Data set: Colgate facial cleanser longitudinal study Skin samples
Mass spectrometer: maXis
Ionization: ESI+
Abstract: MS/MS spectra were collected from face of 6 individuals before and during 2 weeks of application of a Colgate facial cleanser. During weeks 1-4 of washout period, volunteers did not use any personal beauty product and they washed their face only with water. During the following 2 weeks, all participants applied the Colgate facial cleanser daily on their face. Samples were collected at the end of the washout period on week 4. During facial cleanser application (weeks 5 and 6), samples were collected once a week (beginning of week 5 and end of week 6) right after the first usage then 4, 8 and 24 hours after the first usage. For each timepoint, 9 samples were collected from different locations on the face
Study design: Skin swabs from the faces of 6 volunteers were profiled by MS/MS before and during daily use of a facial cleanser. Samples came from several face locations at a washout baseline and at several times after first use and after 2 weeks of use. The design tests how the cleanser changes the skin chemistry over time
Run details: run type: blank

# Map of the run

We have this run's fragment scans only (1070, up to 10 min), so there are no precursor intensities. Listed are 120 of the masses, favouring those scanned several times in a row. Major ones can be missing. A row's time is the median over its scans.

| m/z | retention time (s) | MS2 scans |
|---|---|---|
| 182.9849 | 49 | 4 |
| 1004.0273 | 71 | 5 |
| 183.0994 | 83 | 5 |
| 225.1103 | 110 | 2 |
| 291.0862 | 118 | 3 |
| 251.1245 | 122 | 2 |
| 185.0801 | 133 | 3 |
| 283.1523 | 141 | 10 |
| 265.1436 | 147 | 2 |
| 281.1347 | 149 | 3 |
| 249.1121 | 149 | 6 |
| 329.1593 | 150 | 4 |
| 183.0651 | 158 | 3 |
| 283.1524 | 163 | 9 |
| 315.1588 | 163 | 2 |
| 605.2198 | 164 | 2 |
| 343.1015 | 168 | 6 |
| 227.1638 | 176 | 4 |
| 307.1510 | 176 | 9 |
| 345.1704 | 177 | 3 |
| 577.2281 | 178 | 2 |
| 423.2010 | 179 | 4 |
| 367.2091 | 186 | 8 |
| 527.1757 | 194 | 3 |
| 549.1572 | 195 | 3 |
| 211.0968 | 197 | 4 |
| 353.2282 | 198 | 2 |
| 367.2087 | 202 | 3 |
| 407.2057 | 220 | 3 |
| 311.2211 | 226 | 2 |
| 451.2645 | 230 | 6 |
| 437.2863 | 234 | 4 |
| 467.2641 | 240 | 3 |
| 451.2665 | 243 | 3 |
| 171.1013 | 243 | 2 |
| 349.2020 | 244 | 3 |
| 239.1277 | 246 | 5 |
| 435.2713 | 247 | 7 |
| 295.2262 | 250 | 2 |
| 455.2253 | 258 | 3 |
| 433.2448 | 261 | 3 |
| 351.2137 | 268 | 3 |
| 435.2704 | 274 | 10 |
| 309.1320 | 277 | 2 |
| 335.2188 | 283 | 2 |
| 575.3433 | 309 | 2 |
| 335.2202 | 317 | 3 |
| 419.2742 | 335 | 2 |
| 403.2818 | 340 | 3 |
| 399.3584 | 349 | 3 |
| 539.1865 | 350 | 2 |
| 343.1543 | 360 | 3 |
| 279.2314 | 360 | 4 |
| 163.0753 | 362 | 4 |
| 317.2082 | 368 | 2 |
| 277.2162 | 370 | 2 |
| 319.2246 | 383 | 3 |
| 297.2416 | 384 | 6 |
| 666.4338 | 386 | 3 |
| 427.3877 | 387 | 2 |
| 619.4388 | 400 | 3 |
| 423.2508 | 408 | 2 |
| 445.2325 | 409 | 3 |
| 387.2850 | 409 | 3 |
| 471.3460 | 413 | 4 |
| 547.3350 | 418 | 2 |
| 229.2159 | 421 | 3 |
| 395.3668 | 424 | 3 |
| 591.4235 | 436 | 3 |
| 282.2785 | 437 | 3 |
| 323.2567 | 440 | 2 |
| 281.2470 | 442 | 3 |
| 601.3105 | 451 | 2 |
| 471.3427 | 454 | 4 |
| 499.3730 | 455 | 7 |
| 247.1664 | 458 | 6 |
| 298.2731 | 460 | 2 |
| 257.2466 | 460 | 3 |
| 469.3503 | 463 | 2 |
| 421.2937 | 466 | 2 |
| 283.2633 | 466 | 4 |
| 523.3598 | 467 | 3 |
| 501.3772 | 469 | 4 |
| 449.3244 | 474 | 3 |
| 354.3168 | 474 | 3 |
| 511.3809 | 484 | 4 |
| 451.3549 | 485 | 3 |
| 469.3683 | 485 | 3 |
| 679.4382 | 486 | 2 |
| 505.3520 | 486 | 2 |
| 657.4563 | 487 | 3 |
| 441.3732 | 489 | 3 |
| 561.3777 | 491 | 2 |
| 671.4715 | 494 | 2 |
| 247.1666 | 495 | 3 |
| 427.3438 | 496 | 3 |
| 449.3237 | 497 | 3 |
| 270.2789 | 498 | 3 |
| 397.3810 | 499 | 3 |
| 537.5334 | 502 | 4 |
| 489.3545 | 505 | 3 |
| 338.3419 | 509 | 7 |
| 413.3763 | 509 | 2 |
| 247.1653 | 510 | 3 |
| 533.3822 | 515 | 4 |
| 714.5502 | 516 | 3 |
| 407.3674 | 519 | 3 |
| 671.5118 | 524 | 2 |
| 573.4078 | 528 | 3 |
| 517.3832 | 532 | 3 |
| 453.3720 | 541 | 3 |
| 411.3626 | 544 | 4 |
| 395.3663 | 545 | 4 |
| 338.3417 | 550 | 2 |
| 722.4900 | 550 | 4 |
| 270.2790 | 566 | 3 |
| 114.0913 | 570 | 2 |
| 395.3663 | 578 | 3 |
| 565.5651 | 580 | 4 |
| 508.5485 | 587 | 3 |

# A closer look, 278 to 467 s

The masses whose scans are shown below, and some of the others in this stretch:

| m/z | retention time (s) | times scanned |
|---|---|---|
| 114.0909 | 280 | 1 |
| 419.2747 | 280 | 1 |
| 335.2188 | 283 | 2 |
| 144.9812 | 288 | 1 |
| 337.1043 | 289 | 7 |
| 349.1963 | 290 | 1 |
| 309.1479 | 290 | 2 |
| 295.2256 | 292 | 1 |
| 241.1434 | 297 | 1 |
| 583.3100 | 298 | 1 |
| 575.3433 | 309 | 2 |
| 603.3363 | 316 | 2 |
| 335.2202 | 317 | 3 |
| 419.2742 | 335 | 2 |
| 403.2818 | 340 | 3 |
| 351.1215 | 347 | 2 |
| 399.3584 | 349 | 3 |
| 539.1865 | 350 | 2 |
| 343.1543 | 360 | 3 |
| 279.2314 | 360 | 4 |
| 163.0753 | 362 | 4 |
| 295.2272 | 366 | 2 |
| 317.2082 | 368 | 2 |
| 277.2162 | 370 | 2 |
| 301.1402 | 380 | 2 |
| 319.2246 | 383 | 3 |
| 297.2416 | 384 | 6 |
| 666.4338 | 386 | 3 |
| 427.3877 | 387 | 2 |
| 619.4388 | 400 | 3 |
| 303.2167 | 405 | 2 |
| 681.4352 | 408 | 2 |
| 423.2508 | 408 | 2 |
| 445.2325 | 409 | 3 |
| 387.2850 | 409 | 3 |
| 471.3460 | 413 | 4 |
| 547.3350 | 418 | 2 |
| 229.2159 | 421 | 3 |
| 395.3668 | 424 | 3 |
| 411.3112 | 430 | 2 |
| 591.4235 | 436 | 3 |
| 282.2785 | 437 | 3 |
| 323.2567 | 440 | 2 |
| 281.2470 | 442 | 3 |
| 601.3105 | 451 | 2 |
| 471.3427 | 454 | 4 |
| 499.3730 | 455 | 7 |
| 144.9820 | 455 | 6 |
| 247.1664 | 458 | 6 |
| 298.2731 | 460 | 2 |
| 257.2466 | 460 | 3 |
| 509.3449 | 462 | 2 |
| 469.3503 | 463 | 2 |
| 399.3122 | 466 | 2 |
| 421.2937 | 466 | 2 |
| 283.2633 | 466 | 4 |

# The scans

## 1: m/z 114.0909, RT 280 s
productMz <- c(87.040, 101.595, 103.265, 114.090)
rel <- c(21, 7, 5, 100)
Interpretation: Ion formula probably C6H12NO+. Possibly formed in the source.

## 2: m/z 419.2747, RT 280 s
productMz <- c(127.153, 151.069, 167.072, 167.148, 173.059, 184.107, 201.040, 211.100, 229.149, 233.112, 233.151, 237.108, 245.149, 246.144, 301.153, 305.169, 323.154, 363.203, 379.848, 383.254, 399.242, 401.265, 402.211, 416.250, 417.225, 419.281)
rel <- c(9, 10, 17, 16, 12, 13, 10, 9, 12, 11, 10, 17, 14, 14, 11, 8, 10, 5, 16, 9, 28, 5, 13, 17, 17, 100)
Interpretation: Ion formula probably C25H39O5+. This scan alone may not settle the call. Much of the strong signal is not assigned to this ion.

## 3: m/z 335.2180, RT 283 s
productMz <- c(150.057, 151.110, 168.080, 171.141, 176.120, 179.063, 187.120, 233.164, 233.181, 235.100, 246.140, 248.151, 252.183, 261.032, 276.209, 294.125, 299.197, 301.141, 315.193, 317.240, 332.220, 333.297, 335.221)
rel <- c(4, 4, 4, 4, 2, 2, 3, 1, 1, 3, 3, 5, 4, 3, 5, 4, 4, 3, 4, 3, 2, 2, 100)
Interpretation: Ion formula probably C20H31O4+. This scan alone may not settle the call.

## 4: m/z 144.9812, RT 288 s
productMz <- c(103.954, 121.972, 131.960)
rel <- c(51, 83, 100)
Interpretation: Reads as inorganic or metal-containing ion. Confidence 0.80.

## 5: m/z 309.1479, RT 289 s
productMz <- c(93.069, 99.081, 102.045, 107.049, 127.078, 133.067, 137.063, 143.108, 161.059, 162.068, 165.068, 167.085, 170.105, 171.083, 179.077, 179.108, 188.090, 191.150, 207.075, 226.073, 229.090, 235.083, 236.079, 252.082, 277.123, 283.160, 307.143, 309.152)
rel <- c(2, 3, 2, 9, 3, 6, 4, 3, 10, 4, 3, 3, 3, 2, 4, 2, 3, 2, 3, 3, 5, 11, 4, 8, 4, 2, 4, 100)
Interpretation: Losses from the precursor: CH4O to 277.123. Low-mass fragments fit 143.108 C8H15O2+. No confident formula. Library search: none.

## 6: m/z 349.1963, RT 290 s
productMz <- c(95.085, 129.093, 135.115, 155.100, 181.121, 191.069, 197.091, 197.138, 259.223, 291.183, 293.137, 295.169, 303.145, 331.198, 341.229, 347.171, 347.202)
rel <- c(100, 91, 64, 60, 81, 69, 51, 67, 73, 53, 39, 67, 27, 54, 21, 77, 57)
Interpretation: Ion formula probably C18H30NaO5+. Another ion of the same compound would help confirm this.

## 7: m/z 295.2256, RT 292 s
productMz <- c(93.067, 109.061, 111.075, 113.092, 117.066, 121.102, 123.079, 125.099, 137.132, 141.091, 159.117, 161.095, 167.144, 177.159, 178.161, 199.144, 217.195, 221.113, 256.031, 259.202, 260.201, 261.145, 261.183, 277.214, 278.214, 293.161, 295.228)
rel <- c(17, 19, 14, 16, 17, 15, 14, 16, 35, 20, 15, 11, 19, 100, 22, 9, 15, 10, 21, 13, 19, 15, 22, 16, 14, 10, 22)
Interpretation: Ion formula probably C18H31O3+. Much of the strong signal is not assigned to this ion.

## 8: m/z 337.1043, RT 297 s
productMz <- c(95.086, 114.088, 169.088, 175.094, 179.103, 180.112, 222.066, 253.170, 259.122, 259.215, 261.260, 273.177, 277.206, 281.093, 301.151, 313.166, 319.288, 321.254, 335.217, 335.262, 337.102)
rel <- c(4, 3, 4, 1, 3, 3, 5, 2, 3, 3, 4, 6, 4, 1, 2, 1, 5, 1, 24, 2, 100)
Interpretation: Ion formula probably C18H18NaO5+. Another ion of the same compound would help confirm this.

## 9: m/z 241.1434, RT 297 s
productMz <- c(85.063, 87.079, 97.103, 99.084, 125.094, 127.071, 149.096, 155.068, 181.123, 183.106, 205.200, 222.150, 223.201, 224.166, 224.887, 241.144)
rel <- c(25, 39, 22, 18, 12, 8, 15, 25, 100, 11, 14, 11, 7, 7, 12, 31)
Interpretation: Ion formula probably C13H21O4+. The call may need more than this one scan. Much of the strong signal is not assigned to this ion.

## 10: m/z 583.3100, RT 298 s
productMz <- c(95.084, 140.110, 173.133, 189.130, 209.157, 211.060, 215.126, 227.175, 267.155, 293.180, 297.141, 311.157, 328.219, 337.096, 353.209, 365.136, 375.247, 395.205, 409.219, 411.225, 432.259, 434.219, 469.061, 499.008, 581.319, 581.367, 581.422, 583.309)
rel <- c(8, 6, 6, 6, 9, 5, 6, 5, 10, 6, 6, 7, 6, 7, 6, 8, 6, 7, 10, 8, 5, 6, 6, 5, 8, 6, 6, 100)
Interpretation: The ion is C28H48NaO11+. Another ion of the same compound would help confirm this.

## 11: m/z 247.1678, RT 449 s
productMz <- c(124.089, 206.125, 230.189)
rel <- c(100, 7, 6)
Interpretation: Ion formula probably C12H19N6+. This scan alone may not settle the call. Much of the strong signal is not assigned to this ion.

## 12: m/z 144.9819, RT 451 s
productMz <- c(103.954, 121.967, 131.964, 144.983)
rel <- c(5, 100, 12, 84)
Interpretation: Reads as inorganic or metal-containing ion. Confidence 0.80.

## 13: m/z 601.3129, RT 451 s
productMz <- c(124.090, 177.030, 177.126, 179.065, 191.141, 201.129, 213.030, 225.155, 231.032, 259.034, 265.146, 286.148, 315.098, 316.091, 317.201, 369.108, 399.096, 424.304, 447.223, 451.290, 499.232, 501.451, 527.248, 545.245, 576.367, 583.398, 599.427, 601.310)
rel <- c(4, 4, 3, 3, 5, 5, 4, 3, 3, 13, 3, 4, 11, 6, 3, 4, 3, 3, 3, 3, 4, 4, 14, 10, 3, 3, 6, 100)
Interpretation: Likely formula C28H51O10P ([M+Na]+, ion C28H51NaO10P+). This scan alone may not settle the call. Confidence 0.76.
Assigned peaks: 191.141 = C11H20NaO+ | 369.108 = C15H23NaO7P+ | 545.245 = C24H43NaO10P+ | 601.310 = C28H51NaO10P+ precursor

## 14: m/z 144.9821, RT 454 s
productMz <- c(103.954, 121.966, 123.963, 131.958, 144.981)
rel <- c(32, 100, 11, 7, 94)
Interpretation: Reads as inorganic or metal-containing ion. Confidence 0.80.

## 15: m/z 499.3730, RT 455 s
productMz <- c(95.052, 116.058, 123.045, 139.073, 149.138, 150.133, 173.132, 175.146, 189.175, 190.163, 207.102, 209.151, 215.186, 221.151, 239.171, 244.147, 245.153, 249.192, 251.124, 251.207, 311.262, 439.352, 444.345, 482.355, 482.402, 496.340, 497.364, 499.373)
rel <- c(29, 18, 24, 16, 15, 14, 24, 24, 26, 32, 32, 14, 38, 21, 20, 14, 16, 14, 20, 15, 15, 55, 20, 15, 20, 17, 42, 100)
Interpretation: Losses from the precursor: C2H4O2 to 439.352. Low-mass fragments fit 173.132 C13H17+, 123.045 C7H7O2+. No confident formula. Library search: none.

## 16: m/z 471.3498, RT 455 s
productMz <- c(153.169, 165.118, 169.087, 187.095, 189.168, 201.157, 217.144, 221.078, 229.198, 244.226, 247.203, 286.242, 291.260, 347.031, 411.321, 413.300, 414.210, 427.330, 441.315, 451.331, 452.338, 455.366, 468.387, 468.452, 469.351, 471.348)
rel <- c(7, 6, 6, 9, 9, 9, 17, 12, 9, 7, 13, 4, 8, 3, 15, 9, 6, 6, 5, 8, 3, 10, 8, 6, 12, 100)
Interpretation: Ion formula probably C30H47O4+. This scan alone may not settle the call.

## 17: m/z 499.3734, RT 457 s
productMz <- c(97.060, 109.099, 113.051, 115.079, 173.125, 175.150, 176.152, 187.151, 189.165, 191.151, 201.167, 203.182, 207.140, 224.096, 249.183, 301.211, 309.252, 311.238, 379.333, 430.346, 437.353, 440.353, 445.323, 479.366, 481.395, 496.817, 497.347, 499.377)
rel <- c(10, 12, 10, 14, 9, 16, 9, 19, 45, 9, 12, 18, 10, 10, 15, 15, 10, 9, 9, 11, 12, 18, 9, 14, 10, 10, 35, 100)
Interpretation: Ion formula probably C32H51O4+. This scan alone may not settle the call. Much of the strong signal is not assigned to this ion.

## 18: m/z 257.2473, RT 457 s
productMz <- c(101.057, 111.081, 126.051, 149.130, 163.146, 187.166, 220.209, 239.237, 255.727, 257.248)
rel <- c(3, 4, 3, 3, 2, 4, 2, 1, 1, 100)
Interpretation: Likely formula C16H32O2 ([M+H]+, ion C16H33O2+).

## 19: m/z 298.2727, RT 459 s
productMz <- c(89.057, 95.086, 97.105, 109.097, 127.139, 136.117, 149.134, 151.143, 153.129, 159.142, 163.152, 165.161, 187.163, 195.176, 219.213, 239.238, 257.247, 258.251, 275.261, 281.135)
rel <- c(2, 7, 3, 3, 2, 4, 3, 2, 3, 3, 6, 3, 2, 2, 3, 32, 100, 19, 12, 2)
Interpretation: The ion is C18H36NO2+. This scan alone may not settle the call. Confidence 0.93.
Assigned peaks: 95.086 = C7H11+ | 239.238 = C16H31O+ | 257.247 = C16H33O2+

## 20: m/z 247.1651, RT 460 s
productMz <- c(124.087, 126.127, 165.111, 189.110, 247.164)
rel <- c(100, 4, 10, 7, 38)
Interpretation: Ion formula probably C12H19N6+. Confidence 0.74.
Assigned peaks: 124.087 = C6H10N3+ | 247.164 = C12H19N6+ precursor

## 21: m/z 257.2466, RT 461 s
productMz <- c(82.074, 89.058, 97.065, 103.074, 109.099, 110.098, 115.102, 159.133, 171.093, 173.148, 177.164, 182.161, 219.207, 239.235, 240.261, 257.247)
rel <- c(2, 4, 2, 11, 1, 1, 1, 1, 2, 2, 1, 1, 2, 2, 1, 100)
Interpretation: Likely formula C16H32O2 ([M+H]+, ion C16H33O2+). Confidence 0.89. Class: Fatty Acyls.
Assigned peaks: 97.065 = C6H9O+ | 103.074 = C5H11O2+ | 177.164 = C13H21+ | 239.235 = C16H31O+ | 257.247 = C16H33O2+ precursor
Candidates for C16H32O2 [M+H]+, with the chance of each: Ethyl myristate, CCCCCCCCCCCCCC(=O)OCC, p=0.13 | Methyl pentadecanoate, CCCCCCCCCCCCCCC(=O)OC, p=0.05 | Palmitic acid, CCCCCCCCCCCCCCCC(=O)O, p=0.04 | something else, p=0.78

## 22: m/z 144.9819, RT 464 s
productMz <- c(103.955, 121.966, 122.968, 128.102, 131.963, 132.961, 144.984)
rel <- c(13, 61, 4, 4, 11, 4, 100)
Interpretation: Reads as inorganic or metal-containing ion. Confidence 0.80.

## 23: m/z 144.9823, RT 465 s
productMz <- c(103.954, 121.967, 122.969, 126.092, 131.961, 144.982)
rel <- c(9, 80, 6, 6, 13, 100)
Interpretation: Reads as inorganic or metal-containing ion. Confidence 0.80.

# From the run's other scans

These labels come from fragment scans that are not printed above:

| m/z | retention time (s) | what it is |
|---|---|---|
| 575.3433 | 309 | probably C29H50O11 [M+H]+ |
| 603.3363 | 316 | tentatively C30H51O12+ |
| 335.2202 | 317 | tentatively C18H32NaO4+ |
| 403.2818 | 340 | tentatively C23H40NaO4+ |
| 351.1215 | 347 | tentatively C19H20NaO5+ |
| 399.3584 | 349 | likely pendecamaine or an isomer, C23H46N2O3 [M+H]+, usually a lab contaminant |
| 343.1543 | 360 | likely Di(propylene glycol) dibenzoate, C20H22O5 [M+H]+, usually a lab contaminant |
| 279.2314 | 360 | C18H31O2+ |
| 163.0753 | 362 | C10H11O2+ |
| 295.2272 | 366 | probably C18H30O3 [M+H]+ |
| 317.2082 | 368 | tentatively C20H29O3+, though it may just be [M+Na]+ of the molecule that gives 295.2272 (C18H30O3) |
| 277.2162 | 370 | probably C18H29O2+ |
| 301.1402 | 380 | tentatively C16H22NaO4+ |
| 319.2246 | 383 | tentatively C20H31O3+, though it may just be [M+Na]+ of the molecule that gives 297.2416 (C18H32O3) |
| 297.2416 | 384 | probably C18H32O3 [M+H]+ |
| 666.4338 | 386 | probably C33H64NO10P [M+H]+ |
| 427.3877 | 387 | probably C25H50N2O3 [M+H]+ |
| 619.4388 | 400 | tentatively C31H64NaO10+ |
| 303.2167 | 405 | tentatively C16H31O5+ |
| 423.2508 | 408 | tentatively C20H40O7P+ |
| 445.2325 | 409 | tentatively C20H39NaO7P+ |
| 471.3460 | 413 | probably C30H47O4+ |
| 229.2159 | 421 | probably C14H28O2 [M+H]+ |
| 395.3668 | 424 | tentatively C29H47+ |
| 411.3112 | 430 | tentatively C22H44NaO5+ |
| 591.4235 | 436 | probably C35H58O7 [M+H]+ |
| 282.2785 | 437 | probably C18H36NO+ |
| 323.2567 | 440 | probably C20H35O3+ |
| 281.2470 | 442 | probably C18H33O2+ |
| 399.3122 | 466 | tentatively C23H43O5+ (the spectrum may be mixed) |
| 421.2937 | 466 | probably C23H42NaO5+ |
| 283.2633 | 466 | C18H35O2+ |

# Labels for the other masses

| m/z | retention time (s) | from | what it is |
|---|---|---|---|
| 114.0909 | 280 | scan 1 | tentatively C6H12NO+ |
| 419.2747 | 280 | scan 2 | tentatively C25H39O5+ (the spectrum may be mixed) |
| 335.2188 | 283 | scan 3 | tentatively C20H31O4+ |
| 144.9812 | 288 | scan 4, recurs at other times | probably an inorganic or metal-containing ion (perhaps background, or a peak's tail) |
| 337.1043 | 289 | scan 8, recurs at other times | tentatively C18H18NaO5+ (perhaps background, or a peak's tail) |
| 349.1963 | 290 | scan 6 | tentatively C18H30NaO5+ |
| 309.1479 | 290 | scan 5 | not assigned |
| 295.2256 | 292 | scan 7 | tentatively C18H31O3+ (the spectrum may be mixed) |
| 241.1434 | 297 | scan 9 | tentatively C13H21O4+ (the spectrum may be mixed) |
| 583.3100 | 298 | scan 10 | probably C28H48NaO11+ |
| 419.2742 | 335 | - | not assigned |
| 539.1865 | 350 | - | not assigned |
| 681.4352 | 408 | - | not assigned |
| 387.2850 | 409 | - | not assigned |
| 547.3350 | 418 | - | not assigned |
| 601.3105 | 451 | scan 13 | probably C28H51O10P [M+Na]+ |
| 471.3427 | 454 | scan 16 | tentatively C30H47O4+ |
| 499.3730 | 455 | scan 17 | tentatively C32H51O4+ (the spectrum may be mixed) |
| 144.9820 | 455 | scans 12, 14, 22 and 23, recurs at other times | probably an inorganic or metal-containing ion (perhaps background, or a peak's tail) |
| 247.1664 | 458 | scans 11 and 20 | tentatively C12H19N6+ (the spectrum may be mixed) |
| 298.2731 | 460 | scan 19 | probably C18H36NO2+ |
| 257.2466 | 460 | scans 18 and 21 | probably C16H32O2 [M+H]+ |
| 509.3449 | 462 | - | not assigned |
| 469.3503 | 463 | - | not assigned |